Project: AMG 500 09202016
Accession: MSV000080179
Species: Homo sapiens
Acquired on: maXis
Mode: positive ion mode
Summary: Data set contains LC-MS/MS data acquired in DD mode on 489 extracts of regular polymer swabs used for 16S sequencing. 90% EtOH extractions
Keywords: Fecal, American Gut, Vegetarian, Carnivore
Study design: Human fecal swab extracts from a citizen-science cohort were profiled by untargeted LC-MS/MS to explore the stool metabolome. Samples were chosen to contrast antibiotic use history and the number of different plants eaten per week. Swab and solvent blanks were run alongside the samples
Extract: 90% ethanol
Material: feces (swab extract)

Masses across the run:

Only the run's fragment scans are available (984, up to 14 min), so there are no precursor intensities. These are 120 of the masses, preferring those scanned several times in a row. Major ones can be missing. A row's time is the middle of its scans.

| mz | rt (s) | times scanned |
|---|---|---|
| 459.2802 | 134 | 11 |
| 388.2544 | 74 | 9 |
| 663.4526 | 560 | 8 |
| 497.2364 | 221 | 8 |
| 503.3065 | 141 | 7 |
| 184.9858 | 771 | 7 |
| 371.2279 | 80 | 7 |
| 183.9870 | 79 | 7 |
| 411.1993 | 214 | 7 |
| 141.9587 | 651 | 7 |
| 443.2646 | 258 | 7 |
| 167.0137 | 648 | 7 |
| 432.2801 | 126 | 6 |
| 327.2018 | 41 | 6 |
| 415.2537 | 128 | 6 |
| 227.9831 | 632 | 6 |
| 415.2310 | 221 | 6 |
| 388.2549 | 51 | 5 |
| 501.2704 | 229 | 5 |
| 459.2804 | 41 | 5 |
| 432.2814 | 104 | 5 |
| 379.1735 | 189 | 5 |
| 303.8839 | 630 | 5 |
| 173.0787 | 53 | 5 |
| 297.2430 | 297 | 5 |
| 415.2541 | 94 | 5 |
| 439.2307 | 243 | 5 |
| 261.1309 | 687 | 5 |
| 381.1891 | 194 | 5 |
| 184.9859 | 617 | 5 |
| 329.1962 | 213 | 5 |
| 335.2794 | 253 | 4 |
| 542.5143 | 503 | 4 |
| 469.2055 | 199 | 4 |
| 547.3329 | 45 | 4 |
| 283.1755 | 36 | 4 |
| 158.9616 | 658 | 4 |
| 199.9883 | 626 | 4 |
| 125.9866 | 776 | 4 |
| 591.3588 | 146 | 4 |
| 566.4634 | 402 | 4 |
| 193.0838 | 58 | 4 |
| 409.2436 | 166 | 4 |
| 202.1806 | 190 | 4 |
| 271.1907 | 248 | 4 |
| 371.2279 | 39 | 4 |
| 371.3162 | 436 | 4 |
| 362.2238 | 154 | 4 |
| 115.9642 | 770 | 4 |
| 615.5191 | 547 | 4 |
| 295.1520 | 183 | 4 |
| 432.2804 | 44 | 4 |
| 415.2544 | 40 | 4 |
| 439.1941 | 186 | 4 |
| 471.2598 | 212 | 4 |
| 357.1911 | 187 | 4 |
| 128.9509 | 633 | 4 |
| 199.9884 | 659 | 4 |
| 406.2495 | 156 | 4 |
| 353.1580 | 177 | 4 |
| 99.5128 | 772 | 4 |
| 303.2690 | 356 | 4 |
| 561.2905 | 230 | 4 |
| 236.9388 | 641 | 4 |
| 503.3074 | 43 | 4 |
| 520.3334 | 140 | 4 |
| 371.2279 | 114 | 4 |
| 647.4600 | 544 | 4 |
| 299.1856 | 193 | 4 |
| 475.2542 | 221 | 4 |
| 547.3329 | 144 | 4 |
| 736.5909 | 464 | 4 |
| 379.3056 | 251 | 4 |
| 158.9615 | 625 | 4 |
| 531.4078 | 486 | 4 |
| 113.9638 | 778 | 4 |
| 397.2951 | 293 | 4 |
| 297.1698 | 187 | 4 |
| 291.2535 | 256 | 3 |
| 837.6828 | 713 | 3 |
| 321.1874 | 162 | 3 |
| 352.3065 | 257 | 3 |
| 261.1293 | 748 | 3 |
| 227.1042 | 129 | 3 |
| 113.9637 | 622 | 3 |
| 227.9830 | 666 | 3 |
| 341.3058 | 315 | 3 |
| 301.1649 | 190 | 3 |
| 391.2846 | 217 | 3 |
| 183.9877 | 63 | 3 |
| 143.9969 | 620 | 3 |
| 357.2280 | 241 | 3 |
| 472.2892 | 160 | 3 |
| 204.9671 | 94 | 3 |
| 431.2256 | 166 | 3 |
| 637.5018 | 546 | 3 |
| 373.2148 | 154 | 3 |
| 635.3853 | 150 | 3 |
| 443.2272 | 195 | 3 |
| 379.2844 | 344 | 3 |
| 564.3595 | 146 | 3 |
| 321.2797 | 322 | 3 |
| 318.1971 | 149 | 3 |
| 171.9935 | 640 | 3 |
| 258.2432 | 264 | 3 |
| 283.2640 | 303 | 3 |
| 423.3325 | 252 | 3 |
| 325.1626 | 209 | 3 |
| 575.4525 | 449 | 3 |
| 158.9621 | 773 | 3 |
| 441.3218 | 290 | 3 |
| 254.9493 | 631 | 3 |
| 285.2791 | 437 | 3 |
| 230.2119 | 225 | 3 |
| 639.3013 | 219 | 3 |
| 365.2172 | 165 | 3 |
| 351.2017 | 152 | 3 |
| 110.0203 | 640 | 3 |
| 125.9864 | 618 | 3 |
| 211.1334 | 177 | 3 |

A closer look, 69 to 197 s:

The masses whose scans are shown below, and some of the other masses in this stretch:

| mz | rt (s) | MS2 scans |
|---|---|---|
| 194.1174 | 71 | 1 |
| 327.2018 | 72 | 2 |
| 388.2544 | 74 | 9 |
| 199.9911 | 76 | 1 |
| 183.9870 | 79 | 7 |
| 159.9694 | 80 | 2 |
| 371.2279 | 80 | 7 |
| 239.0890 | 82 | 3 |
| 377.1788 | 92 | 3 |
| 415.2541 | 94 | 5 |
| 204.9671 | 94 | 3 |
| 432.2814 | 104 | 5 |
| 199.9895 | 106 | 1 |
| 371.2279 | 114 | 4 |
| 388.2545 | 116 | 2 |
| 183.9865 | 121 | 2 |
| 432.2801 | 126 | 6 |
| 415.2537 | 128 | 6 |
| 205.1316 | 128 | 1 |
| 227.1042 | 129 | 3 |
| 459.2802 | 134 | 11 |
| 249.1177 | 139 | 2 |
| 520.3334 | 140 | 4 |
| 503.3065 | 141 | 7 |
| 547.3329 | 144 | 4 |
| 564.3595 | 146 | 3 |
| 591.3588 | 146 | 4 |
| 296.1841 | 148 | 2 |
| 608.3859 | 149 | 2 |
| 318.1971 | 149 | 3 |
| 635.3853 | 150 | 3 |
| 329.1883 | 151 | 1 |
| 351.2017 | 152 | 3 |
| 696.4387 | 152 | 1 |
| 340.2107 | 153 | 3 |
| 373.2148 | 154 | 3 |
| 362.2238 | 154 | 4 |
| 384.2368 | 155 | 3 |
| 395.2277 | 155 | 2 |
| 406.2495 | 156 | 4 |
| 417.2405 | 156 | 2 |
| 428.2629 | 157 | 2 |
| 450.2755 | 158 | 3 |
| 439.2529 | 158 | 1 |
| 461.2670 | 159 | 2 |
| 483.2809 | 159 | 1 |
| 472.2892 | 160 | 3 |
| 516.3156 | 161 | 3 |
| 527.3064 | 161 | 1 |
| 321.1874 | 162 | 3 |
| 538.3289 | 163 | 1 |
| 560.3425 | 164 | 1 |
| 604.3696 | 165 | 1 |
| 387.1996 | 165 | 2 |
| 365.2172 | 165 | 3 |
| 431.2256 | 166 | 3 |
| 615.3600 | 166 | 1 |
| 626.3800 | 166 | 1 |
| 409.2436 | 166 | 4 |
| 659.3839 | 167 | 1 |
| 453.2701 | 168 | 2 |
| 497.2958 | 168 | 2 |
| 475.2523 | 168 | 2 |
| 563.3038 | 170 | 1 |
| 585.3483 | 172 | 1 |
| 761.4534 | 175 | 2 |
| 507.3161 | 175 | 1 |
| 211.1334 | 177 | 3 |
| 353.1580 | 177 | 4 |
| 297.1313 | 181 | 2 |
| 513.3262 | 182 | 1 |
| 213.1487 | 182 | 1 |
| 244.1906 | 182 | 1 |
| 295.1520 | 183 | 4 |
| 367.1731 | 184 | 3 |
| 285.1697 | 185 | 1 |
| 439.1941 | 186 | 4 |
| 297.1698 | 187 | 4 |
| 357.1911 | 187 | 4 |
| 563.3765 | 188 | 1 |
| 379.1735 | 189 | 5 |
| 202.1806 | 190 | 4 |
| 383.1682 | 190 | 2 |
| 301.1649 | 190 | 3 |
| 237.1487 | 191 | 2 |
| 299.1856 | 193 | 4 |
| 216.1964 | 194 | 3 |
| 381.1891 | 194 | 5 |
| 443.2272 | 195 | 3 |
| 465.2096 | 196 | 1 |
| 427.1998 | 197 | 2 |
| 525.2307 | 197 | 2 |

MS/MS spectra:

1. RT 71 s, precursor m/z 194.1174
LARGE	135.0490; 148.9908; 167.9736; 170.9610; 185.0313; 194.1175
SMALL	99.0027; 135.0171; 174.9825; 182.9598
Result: Ion formula probably C11H16NO2+.

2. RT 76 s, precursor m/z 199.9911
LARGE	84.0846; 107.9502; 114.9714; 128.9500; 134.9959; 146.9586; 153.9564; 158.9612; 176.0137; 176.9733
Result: Likely inorganic or metal-containing ion.

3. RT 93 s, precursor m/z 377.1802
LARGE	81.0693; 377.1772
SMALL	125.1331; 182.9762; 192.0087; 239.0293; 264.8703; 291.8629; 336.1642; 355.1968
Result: By mass alone: 125.1331 C9H17+, 81.0693 C6H9+.

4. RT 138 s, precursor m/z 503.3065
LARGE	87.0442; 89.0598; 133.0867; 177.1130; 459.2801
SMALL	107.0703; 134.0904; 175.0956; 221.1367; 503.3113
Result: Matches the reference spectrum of undecaethylene glycol. Formula C22H46O12, ion [M+H]+, structure OCCOCCOCCOCCOCCOCCOCCOCCOCCOCCOCCO. Class: Organic oxygen compounds / Organooxygen compounds.
Peaks: 503.3113 C22H47O12+ precursor | 177.1130 C8H17O4+ | 175.0956 C8H15O4+ | 133.0867 C6H13O3+ | 107.0703 C4H11O3+ | 89.0598 C4H9O2+ | 87.0442 C4H7O2+

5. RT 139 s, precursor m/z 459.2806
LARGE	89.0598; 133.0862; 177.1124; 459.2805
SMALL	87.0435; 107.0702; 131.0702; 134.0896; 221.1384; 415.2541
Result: Level 3: C20H42O11 | [M+H]+ | decaethylene glycol or isomer | OCCOCCOCCOCCOCCOCCOCCOCCOCCOCCO. Belongs to Organooxygen compounds.
Peaks: 459.2805 C20H43O11+ precursor | 415.2541 C18H39O10+ (loss of C2H4O) | 221.1384 C10H21O5+ | 177.1124 C8H17O4+ | 133.0862 C6H13O3+ | 131.0702 C6H11O3+ | 107.0702 C4H11O3+ | 89.0598 C4H9O2+ | 87.0435 C4H7O2+

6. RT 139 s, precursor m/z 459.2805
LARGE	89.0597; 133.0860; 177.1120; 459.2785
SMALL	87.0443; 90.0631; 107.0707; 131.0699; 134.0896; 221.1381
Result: C20H42O11, [M+H]+: decaethylene glycol or an isomer (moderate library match). O(CCOCCOCCOCCO)CCOCCOCCOCCOCCOCCO. (Organooxygen compounds).
Peaks: 459.2785 C20H43O11+ precursor | 221.1381 C10H21O5+ | 177.1120 C8H17O4+ | 133.0860 C6H13O3+ | 131.0699 C6H11O3+ | 107.0707 C4H11O3+ | 89.0597 C4H9O2+ | 87.0443 C4H7O2+

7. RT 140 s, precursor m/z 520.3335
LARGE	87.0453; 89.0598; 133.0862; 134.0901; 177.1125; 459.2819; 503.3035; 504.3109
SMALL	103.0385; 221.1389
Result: Appears at about the same time as scan 4, and the two masses fit one molecule, C22H46O12, as [M+H]+ there and [M+NH4]+ here. [M+NH4]+ of C22H46O12. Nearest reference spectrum undecaethylene glycol, OCCOCCOCCOCCOCCOCCOCCOCCOCCOCCOCCO; the fit is partial, so an isomer is as likely. Compound class: Organic oxygen compounds > Organooxygen compounds.
Peaks: 503.3035 C22H47O12+ (loss of NH3) | 221.1389 C10H21O5+ | 177.1125 C8H17O4+ | 133.0862 C6H13O3+ | 89.0598 C4H9O2+

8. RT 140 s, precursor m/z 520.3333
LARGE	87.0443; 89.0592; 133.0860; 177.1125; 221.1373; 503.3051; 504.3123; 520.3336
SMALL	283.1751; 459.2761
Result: Appears at about the same time as scan 4, and the two masses fit one molecule, C22H46O12, as [M+H]+ there and [M+NH4]+ here. Tentative: undecaethylene glycol (C22H46O12, [M+NH4]+), OCCOCCOCCOCCOCCOCCOCCOCCOCCOCCOCCO, or a close isomer. Class: Organooxygen compounds.
Peaks: 520.3336 C22H50NO12+ precursor | 503.3051 C22H47O12+ (loss of NH3) | 221.1373 C10H21O5+ | 177.1125 C8H17O4+ | 133.0860 C6H13O3+ | 89.0592 C4H9O2+ | 87.0443 C4H7O2+

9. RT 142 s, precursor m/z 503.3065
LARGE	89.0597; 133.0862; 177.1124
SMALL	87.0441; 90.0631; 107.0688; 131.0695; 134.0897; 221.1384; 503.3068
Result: C22H46O12, seen as [M+H]+. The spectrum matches undecaethylene glycol, OCCOCCOCCOCCOCCOCCOCCOCCOCCOCCOCCO (MSI level 2). (Organic oxygen compounds / Organooxygen compounds).
Peaks: 503.3068 C22H47O12+ precursor | 221.1384 C10H21O5+ | 177.1124 C8H17O4+ | 133.0862 C6H13O3+ | 131.0695 C6H11O3+ | 89.0597 C4H9O2+ | 87.0441 C4H7O2+

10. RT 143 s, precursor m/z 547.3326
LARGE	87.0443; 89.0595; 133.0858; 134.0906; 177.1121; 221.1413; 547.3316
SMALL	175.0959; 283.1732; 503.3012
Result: Ion formula C24H51O13+; adduct and structure open. Likely class: Organooxygen compounds.
Peaks: 547.3316 C24H51O13+ precursor | 177.1121 C8H17O4+ | 175.0959 C8H15O4+ | 133.0858 C6H13O3+ | 89.0595 C4H9O2+ | 87.0443 C4H7O2+

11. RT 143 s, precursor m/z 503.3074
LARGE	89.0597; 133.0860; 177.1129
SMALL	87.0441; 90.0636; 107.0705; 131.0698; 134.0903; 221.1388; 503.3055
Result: undecaethylene glycol, C22H46O12, [M+H]+, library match (level 2). SMILES OCCOCCOCCOCCOCCOCCOCCOCCOCCOCCOCCO. Compound class: Organic oxygen compounds > Organooxygen compounds.
Peaks: 503.3055 C22H47O12+ precursor | 221.1388 C10H21O5+ | 177.1129 C8H17O4+ | 133.0860 C6H13O3+ | 131.0698 C6H11O3+ | 107.0705 C4H11O3+ | 89.0597 C4H9O2+ | 87.0441 C4H7O2+

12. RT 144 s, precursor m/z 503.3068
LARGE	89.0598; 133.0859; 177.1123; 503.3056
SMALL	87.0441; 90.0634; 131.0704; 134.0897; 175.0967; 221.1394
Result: Neutral formula C22H46O12 ([M+H]+); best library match undecaethylene glycol, SMILES C(COCCOCCOCCOCCOCCOCCOCCOCCOCCO)OCCO. Regioisomers cannot be ruled out by MS2. Class: Organic oxygen compounds > Organooxygen compounds.
Peaks: 503.3056 C22H47O12+ precursor | 221.1394 C10H21O5+ | 177.1123 C8H17O4+ | 175.0967 C8H15O4+ | 133.0859 C6H13O3+ | 131.0704 C6H11O3+ | 89.0598 C4H9O2+ | 87.0441 C4H7O2+

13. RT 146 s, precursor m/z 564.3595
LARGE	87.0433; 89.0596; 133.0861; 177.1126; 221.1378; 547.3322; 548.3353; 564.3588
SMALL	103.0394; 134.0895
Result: Formula C24H50O13, ion [M+NH4]+. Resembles dodecaethylene glycol (OCCOCCOCCOCCOCCOCCOCCOCCOCCOCCOCCOCCO) but not peak for peak; possibly an isomer. Class: Organooxygen compounds.
Peaks: 564.3588 C24H54NO13+ precursor | 547.3322 C24H51O13+ (loss of NH3) | 221.1378 C10H21O5+ | 177.1126 C8H17O4+ | 133.0861 C6H13O3+ | 89.0596 C4H9O2+ | 87.0433 C4H7O2+

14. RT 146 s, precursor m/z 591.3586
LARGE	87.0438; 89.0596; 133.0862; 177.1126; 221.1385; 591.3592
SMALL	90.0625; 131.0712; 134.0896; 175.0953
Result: Neutral formula C26H54O14 ([M+H]+); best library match HO-PEG13-OH, SMILES OCCOCCOCCOCCOCCOCCOCCOCCOCCOCCOCCOCCOCCO.
Peaks: 591.3592 C26H55O14+ precursor | 221.1385 C10H21O5+ | 177.1126 C8H17O4+ | 133.0862 C6H13O3+ | 131.0712 C6H11O3+ | 89.0596 C4H9O2+ | 87.0438 C4H7O2+

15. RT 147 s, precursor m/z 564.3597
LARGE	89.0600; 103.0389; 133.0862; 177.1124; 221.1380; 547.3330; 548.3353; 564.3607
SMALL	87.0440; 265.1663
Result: [M+NH4]+ of C24H50O13. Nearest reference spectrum dodecaethylene glycol, OCCOCCOCCOCCOCCOCCOCCOCCOCCOCCOCCOCCO; the fit is partial, so an isomer is as likely. Class: Organic oxygen compounds > Organooxygen compounds.
Peaks: 564.3607 C24H54NO13+ precursor | 547.3330 C24H51O13+ (loss of NH3) | 265.1663 C12H25O6+ | 221.1380 C10H21O5+ | 177.1124 C8H17O4+ | 133.0862 C6H13O3+ | 89.0600 C4H9O2+ | 87.0440 C4H7O2+

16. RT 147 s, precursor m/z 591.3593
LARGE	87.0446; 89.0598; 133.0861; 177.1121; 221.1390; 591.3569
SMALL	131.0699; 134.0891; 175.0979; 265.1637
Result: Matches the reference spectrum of HO-PEG13-OH. Formula C26H54O14, ion [M+H]+, structure OCCOCCOCCOCCOCCOCCOCCOCCOCCOCCOCCOCCOCCO. Isomers are not excluded.
Peaks: 591.3569 C26H55O14+ precursor | 265.1637 C12H25O6+ | 221.1390 C10H21O5+ | 177.1121 C8H17O4+ | 133.0861 C6H13O3+ | 131.0699 C6H11O3+ | 89.0598 C4H9O2+ | 87.0446 C4H7O2+

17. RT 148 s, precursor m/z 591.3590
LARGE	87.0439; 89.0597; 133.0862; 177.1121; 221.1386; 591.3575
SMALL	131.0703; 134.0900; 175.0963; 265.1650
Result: C26H54O14, seen as [M+H]+. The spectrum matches HO-PEG13-OH, OCCOCCOCCOCCOCCOCCOCCOCCOCCOCCOCCOCCOCCO (MSI level 2).
Peaks: 591.3575 C26H55O14+ precursor | 265.1650 C12H25O6+ | 221.1386 C10H21O5+ | 177.1121 C8H17O4+ | 175.0963 C8H15O4+ | 133.0862 C6H13O3+ | 131.0703 C6H11O3+ | 89.0597 C4H9O2+ | 87.0439 C4H7O2+

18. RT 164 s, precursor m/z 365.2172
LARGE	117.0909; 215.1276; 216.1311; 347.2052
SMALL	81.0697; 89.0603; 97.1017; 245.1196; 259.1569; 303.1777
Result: Likely formula C17H32O8 ([M+H]+, ion C17H33O8+).
Peaks: 347.2052 C17H31O7+ (loss of H2O) | 215.1276 C11H19O4+ | 117.0909 C6H13O2+ | 97.1017 C7H13+ | 81.0697 C6H9+
Ranked candidates for C17H32O8 [M+H]+: 0.20 O=C(O)CCCCCCCC(=O)OCCOCCOCCOCCO (in silico) | 0.03 bis[2-(2-hydroxyethoxy)ethyl] nonanedioate, O=C(CCCCCCCC(=O)OCCOCCO)OCCOCCO | 0.77 not listed

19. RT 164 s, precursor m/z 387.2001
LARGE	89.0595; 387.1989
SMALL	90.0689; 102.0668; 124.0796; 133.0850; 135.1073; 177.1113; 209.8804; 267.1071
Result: Comes out with scan 18, and the two masses fit one molecule, C17H32O8, as [M+H]+ there and [M+Na]+ here. So this ion is probably C17H32NaO8+.
Peaks: 387.1989 C17H32NaO8+ precursor | 267.1071 C10H19O8+ | 177.1113 C8H17O4+ | 133.0850 C6H13O3+ | 89.0595 C4H9O2+

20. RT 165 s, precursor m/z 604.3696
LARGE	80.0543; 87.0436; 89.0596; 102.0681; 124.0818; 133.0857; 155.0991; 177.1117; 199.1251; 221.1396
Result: By mass alone: 89.0596 C4H9O2+, 87.0436 C4H7O2+. Commonly read as 89.0596 (polyethylene glycol unit), though other structures fit.

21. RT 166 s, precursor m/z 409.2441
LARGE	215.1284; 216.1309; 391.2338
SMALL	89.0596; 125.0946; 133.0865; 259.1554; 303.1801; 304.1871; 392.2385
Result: Likely formula C19H36O9 ([M+H]+, ion C19H37O9+).
Peaks: 391.2338 C19H35O8+ (loss of H2O) | 303.1801 C15H27O6+ | 259.1554 C13H23O5+ | 215.1284 C11H19O4+ | 133.0865 C6H13O3+ | 89.0596 C4H9O2+
Ranked candidates for C19H36O9 [M+H]+: 0.20 O=C(O)CCCCCCCC(=O)OCCOCCOCCOCCOCCO (in silico) | 0.80 not listed

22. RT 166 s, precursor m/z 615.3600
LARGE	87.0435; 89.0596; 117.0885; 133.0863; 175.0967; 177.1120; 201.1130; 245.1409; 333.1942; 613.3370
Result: By mass alone: 133.0863 C6H13O3+, 89.0596 C4H9O2+, 87.0435 C4H7O2+. Commonly read as 133.0863 (polyethylene glycol unit), 89.0596 (polyethylene glycol unit), though other structures fit.

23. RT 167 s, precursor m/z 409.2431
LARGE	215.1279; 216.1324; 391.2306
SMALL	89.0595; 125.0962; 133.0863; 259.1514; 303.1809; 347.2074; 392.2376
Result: Likely formula C19H36O9 ([M+H]+, ion C19H37O9+).
Peaks: 391.2306 C19H35O8+ (loss of H2O) | 303.1809 C15H27O6+ | 215.1279 C11H19O4+ | 133.0863 C6H13O3+ | 89.0595 C4H9O2+
Ranked candidates for C19H36O9 [M+H]+: 0.20 O=C(O)CCCCCCCC(=O)OCCOCCOCCOCCOCCO (in silico) | 0.80 not listed

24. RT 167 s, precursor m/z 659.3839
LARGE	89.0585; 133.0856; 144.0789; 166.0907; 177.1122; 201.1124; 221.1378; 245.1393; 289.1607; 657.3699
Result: Not annotated.

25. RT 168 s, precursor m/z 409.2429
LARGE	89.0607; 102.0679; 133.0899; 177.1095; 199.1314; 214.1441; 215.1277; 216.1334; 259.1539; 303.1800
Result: Likely formula C19H36O9 ([M+H]+, ion C19H37O9+). A better scan would help confirm this.
Peaks: 303.1800 C15H27O6+ | 259.1539 C13H23O5+ | 215.1277 C11H19O4+ | 89.0607 C4H9O2+
Ranked candidates for C19H36O9 [M+H]+: 0.16 O=C(O)CCCCCCCC(=O)OCCOCCOCCOCCOCCO (in silico) | 0.84 not listed

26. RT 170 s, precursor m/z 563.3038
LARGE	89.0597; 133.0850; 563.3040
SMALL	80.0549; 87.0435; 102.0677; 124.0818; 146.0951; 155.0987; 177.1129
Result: Likely formula C25H48O12 ([M+Na]+, ion C25H48NaO12+). This ion alone may not settle the call.
Peaks: 563.3040 C25H48NaO12+ precursor | 177.1129 C8H17O4+ | 133.0850 C6H13O3+ | 89.0597 C4H9O2+ | 87.0435 C4H7O2+

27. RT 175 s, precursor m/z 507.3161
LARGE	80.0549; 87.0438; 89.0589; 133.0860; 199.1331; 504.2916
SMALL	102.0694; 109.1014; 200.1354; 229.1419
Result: By mass alone: 109.1014 C8H13+, 89.0589 C4H9O2+, 87.0438 C4H7O2+. Commonly read as 89.0589 (polyethylene glycol unit), though other structures fit.

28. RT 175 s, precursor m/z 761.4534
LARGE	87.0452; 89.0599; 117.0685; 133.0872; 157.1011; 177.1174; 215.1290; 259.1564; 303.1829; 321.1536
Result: Ion formula C35H69O17+; adduct and structure open. A better scan would help confirm this.

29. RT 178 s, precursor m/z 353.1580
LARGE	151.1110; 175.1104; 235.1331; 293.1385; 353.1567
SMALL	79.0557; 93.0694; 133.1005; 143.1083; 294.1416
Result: Likely formula C16H26O7 ([M+Na]+, ion C16H26NaO7+).
Peaks: 353.1567 C16H26NaO7+ precursor | 293.1385 C16H21O5+ | 235.1331 C14H19O3+ | 175.1104 C10H16NaO+ | 151.1110 C10H15O+ | 133.1005 C10H13+ | 93.0694 C7H9+

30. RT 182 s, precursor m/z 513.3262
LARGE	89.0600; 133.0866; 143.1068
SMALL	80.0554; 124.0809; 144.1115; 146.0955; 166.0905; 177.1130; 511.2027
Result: Tentatively CCCCCC(=O)OCCOCCOCCOCCOCCOCCOCCOCCOCCO (C24H48O11, [M+H]+).
Peaks: 177.1130 C8H17O4+ | 143.1068 C8H15O2+ | 133.0866 C6H13O3+ | 89.0600 C4H9O2+
Ranked candidates for C24H48O11 [M+H]+: 0.54 CCCCCC(=O)OCCOCCOCCOCCOCCOCCOCCOCCOCCO | 0.46 not listed

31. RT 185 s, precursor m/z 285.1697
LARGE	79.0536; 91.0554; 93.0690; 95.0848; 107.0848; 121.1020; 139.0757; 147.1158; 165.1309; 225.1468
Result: Likely formula C15H24O5 ([M+H]+, ion C15H25O5+).

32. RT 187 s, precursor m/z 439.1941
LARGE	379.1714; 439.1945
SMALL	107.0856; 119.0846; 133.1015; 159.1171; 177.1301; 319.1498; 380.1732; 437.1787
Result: Likely formula C20H32O9 ([M+Na]+, ion C20H32NaO9+). Likely class: Carboxylic acids and derivatives.
Peaks: 439.1945 C20H32NaO9+ precursor | 379.1714 C18H28NaO7+ (loss of C2H4O2) | 319.1498 C16H24NaO5+ | 159.1171 C12H15+ | 133.1015 C10H13+ | 119.0846 C9H11+ | 107.0856 C8H11+

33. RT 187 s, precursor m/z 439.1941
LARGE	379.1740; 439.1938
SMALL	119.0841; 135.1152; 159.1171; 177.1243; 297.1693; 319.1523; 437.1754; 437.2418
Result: Likely formula C20H32O9 ([M+Na]+, ion C20H32NaO9+). Likely class: Carboxylic acids and derivatives.
Peaks: 439.1938 C20H32NaO9+ precursor | 379.1740 C18H28NaO7+ (loss of C2H4O2) | 177.1243 C10H18NaO+ | 159.1171 C12H15+
Ranked candidates for C20H32O9 [M+Na]+: 0.08 CCCCC(OC(C)=O)C(OC(C)=O)C(OC(C)=O)C(CCCC=O)OC(C)=O | 0.07 CC(=O)OC(C)CC(CC(CC1CC(OC(C)=O)CCO1)OC(C)=O)OC(C)=O | 0.85 not listed

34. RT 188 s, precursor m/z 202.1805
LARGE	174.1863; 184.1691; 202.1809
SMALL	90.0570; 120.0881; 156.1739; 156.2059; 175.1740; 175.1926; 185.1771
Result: Ion formula C11H24NO2+; adduct and structure open.
Peaks: 202.1809 C11H24NO2+ precursor | 184.1691 C11H22NO+ (loss of H2O) | 174.1863 C10H24NO+ (loss of CO) | 156.1739 C10H22N+ (loss of CH2O2)

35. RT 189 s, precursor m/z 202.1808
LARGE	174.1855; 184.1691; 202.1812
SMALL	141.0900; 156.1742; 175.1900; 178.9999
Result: Ion formula C11H24NO2+; adduct and structure open.
Peaks: 202.1812 C11H24NO2+ precursor | 184.1691 C11H22NO+ (loss of H2O) | 174.1855 C10H24NO+ (loss of CO) | 156.1742 C10H22N+ (loss of CH2O2)

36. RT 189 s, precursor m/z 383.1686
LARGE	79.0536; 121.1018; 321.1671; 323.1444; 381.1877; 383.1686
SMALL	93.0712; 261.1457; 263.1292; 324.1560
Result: Likely formula C17H28O8 ([M+Na]+, ion C17H28NaO8+). Likely class: Carboxylic acids and derivatives.
Peaks: 383.1686 C17H28NaO8+ precursor | 323.1444 C15H24NaO6+ (loss of C2H4O2) | 321.1671 C16H26NaO5+ (loss of CH2O3) | 263.1292 C15H19O4+ | 261.1457 C14H22NaO3+ | 121.1018 C9H13+ | 79.0536 C6H7+

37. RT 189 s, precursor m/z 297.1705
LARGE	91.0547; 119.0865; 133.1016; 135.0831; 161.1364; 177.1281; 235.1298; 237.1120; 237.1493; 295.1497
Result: Likely formula C16H24O5 ([M+H]+, ion C16H25O5+).
Peaks: 237.1493 C14H21O3+ (loss of C2H4O2) | 237.1120 C13H17O4+ (loss of C3H8O) | 177.1281 C12H17O+ | 133.1016 C10H13+ | 119.0865 C9H11+ | 91.0547 C7H7+

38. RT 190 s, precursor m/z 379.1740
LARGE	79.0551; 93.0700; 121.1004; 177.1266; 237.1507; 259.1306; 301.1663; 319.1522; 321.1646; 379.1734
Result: Likely formula C18H28O7 ([M+Na]+, ion C18H28NaO7+). Likely class: Carboxylic acids and derivatives.
Peaks: 319.1522 C16H24NaO5+ (loss of C2H4O2) | 301.1663 C15H25O6+ (loss of C3H3NaO) | 259.1306 C14H20NaO3+ | 177.1266 C12H17O+ | 121.1004 C9H13+ | 93.0700 C7H9+ | 79.0551 C6H7+

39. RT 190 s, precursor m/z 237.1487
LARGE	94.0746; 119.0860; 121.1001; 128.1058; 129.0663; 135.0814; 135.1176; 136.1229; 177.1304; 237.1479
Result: Likely formula C14H20O3 ([M+H]+, ion C14H21O3+).

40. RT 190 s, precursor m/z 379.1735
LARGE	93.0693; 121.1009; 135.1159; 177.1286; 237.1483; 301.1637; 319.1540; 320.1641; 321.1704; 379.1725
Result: Likely formula C18H28O7 ([M+Na]+, ion C18H28NaO7+). Likely class: Carboxylic acids and derivatives.
Peaks: 379.1725 C18H28NaO7+ precursor | 321.1704 C18H25O5+ | 319.1540 C18H23O5+ | 237.1483 C14H21O3+ | 135.1159 C10H15+ | 121.1009 C9H13+ | 93.0693 C7H9+

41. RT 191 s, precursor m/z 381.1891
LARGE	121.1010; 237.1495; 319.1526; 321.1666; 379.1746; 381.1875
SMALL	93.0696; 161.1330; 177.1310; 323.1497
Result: Likely formula C18H30O7 ([M+Na]+, ion C18H30NaO7+).
Peaks: 381.1875 C18H30NaO7+ precursor | 321.1666 C16H26NaO5+ (loss of C2H4O2) | 237.1495 C14H21O3+ | 161.1330 C12H17+ | 121.1010 C9H13+ | 93.0696 C7H9+
Ranked candidates for C18H30O7 [M+Na]+: 0.16 2-[6-(2,4-diacetyloxybutyl)-3-methyloxan-2-yl]ethyl acetate, CC(=O)OCCC(CC1CCC(C)C(CCOC(C)=O)O1)OC(C)=O | 0.84 not listed

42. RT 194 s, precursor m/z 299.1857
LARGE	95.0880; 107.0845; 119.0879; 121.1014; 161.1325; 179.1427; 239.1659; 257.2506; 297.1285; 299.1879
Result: Ion formula C16H27O5+; adduct and structure open.
Peaks: 299.1879 C16H27O5+ precursor | 179.1427 C12H19O+ | 161.1325 C12H17+ | 121.1014 C9H13+ | 107.0845 C8H11+
Ranked candidates for C16H26O5 [M+H]+: 0.34 Artemether, COC1OC2OC3(C)CCC4C(C)CCC(C1C)C24OO3 | 0.15 COC1OC(OC(C)=O)C23OCCC2C(C)CCC3C1C | 0.13 CC(=O)OCCCC(=O)C1(C)CC(OC(C)=O)CC1(C)C | 0.38 not listed

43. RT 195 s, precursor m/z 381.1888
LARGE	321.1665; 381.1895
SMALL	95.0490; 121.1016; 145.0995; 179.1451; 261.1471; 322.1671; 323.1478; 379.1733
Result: Likely formula C18H30O7 ([M+Na]+, ion C18H30NaO7+). Likely class: Carboxylic acids and derivatives.
Peaks: 381.1895 C18H30NaO7+ precursor | 321.1665 C16H26NaO5+ (loss of C2H4O2) | 121.1016 C9H13+ | 95.0490 C6H7O+
Ranked candidates for C18H30O7 [M+Na]+: 0.18 2-[6-(2,4-diacetyloxybutyl)-3-methyloxan-2-yl]ethyl acetate, CC(=O)OCCC(CC1CCC(C)C(CCOC(C)=O)O1)OC(C)=O | 0.82 not listed

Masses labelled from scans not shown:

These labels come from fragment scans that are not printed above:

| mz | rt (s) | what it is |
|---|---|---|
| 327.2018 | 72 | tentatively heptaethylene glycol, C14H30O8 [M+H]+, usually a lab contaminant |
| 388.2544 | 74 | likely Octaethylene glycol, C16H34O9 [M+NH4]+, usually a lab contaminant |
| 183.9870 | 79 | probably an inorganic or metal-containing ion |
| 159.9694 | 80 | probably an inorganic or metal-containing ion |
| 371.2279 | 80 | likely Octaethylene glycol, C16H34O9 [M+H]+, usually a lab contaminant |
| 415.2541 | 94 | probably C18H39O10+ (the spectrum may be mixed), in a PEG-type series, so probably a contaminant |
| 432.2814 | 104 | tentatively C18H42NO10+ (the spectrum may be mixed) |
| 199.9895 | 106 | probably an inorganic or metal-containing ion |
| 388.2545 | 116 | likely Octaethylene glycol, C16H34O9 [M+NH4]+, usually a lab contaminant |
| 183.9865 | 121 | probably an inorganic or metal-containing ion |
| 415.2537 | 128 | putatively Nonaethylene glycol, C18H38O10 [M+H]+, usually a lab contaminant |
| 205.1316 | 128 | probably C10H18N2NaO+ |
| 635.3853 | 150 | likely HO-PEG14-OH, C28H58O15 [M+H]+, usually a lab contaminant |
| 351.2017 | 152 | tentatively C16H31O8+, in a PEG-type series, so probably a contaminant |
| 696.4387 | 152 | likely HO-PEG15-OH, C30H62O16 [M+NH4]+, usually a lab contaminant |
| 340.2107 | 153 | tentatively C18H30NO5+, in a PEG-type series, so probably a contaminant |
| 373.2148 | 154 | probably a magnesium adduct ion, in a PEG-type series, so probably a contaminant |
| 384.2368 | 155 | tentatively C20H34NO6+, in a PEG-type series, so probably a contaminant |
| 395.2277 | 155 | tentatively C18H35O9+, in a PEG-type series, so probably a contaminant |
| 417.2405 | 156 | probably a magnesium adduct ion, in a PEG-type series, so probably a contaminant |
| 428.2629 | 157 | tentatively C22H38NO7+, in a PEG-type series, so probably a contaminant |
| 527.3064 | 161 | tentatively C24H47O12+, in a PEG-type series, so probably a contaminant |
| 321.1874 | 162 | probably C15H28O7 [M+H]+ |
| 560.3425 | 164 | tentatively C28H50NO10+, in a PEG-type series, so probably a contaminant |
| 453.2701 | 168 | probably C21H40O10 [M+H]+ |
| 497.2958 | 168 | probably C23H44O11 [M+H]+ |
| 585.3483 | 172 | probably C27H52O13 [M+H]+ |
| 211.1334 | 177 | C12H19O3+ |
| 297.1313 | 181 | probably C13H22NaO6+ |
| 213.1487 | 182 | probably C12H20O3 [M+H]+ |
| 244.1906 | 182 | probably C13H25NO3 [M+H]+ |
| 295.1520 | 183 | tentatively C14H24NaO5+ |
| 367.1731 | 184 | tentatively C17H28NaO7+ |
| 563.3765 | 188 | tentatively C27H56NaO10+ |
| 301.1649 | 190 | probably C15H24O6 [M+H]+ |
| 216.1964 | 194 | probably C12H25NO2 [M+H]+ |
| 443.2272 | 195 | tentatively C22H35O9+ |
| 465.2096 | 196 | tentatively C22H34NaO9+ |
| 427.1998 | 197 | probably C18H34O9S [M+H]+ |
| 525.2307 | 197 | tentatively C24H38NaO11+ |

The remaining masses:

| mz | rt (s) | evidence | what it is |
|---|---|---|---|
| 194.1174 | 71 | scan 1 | tentatively C11H16NO2+ |
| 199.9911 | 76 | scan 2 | probably an inorganic or metal-containing ion |
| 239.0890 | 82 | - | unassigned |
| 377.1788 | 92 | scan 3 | unassigned |
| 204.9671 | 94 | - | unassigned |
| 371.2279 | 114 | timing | probably [M+H]+ of the molecule that gives 388.2545 (likely Octaethylene glycol), usually a lab contaminant |
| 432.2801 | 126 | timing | probably [M+NH4]+ of the molecule that gives 415.2537 (putatively Nonaethylene glycol), usually a lab contaminant |
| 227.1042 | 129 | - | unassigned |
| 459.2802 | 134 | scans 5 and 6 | tentatively decaethylene glycol or an isomer, C20H42O11 [M+H]+, usually a lab contaminant |
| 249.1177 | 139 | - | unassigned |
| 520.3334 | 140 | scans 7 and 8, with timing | probably [M+NH4]+ of the molecule that gives 503.3065 (putatively undecaethylene glycol), usually a lab contaminant |
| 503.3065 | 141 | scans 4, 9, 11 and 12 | putatively undecaethylene glycol, C22H46O12 [M+H]+, usually a lab contaminant |
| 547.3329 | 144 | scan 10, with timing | probably [M+H]+ of the molecule that gives 564.3595 (tentatively dodecaethylene glycol or an isomer), usually a lab contaminant |
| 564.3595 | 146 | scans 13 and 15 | tentatively dodecaethylene glycol or an isomer, C24H50O13 [M+NH4]+, usually a lab contaminant |
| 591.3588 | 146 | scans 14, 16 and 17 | putatively HO-PEG13-OH, C26H54O14 [M+H]+, usually a lab contaminant |
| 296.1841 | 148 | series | probably an ethoxylated polymer, one of a series 44.026 Da apart in neutral mass |
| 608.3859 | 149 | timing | probably [M+NH4]+ of the molecule that gives 591.3588 (putatively HO-PEG13-OH), usually a lab contaminant |
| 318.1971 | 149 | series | probably an ethoxylated polymer, one of a series 44.026 Da apart in neutral mass |
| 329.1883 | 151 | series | probably an ethoxylated polymer, one of a series 44.026 Da apart in neutral mass |
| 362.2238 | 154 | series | probably an ethoxylated polymer, one of a series 44.026 Da apart in neutral mass |
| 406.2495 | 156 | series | probably an ethoxylated polymer, one of a series 44.026 Da apart in neutral mass |
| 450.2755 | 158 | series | probably an ethoxylated polymer, one of a series 44.026 Da apart in neutral mass |
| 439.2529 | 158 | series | probably an ethoxylated polymer, one of a series 44.026 Da apart in neutral mass |
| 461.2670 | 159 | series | probably an ethoxylated polymer, one of a series 44.026 Da apart in neutral mass |
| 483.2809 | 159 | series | probably an ethoxylated polymer, one of a series 44.026 Da apart in neutral mass |
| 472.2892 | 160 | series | probably an ethoxylated polymer, one of a series 44.026 Da apart in neutral mass |
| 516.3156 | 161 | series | probably an ethoxylated polymer, one of a series 44.026 Da apart in neutral mass |
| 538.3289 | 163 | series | probably an ethoxylated polymer, one of a series 44.026 Da apart in neutral mass |
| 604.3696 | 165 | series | probably an ethoxylated polymer, one of a series 44.026 Da apart in neutral mass |
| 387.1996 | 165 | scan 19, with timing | probably [M+Na]+ of the molecule that gives 365.2172 (C17H32O8) |
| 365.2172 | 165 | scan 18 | probably C17H32O8 [M+H]+ |
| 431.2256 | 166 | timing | probably [M+Na]+ of the molecule that gives 409.2436 (C19H36O9) |
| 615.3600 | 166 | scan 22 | unassigned |
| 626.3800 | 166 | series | probably an ethoxylated polymer, one of a series 44.026 Da apart in neutral mass |
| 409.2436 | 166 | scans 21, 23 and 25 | probably C19H36O9 [M+H]+ |
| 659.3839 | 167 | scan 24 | unassigned |
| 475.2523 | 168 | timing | probably [M+Na]+ of the molecule that gives 453.2701 (C21H40O10) |
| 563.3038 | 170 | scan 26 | probably C25H48O12 [M+Na]+, in a PEG-type series, so probably a contaminant |
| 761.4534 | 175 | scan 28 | probably C35H69O17+ |
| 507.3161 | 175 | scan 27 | unassigned |
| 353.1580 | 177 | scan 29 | probably C16H26O7 [M+Na]+ |
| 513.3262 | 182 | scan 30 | tentatively CCCCCC(=O)OCCOCCOCCOCCOCCOCCOCCOCCOCCO, C24H48O11 [M+H]+, usually a lab contaminant |
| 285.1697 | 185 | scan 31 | probably C15H24O5 [M+H]+ |
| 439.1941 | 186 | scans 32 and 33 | probably C20H32O9 [M+Na]+ |
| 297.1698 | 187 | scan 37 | probably C16H24O5 [M+H]+ |
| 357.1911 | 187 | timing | probably [M+H]+ of the molecule that gives 379.1735 (C18H28O7) |
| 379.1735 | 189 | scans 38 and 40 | probably C18H28O7 [M+Na]+ |
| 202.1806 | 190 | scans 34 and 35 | C11H24NO2+ |
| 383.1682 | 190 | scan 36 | probably C17H28O8 [M+Na]+ |
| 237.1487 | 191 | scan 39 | probably C14H20O3 [M+H]+ |
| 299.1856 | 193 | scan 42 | C16H27O5+ |
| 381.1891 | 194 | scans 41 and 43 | probably C18H30O7 [M+Na]+ |

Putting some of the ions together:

- At 116 s, 2 masses probably come from one molecule, likely Octaethylene glycol (C16H34O9), usually a lab contaminant: 388.2545 [M+NH4]+ and 371.2279 [M+H]+.
- At 128 s, 2 masses probably come from one molecule, putatively Nonaethylene glycol (C18H38O10), usually a lab contaminant: 415.2537 [M+H]+ and 432.2801 [M+NH4]+.
- At 141 s, 2 masses probably come from one molecule, putatively undecaethylene glycol (C22H46O12), usually a lab contaminant: 503.3065 [M+H]+ and 520.3334 [M+NH4]+.
- At 146 s, 2 masses probably come from one molecule, tentatively dodecaethylene glycol or an isomer (C24H50O13), usually a lab contaminant: 564.3595 [M+NH4]+ and 547.3329 [M+H]+.
- At 146 s, 2 masses probably come from one molecule, putatively HO-PEG13-OH (C26H54O14), usually a lab contaminant: 591.3588 [M+H]+ and 608.3859 [M+NH4]+.
- At 165 s, 2 masses probably come from one molecule, C17H32O8: 365.2172 [M+H]+ and 387.1996 [M+Na]+.
- At 166 s, 2 masses probably come from one molecule, C19H36O9: 409.2436 [M+H]+ and 431.2256 [M+Na]+.
- At 168 s, 2 masses probably come from one molecule, C21H40O10: 453.2701 [M+H]+ and 475.2523 [M+Na]+.
- At 189 s, 2 masses probably come from one molecule, C18H28O7: 379.1735 [M+Na]+ and 357.1911 [M+H]+.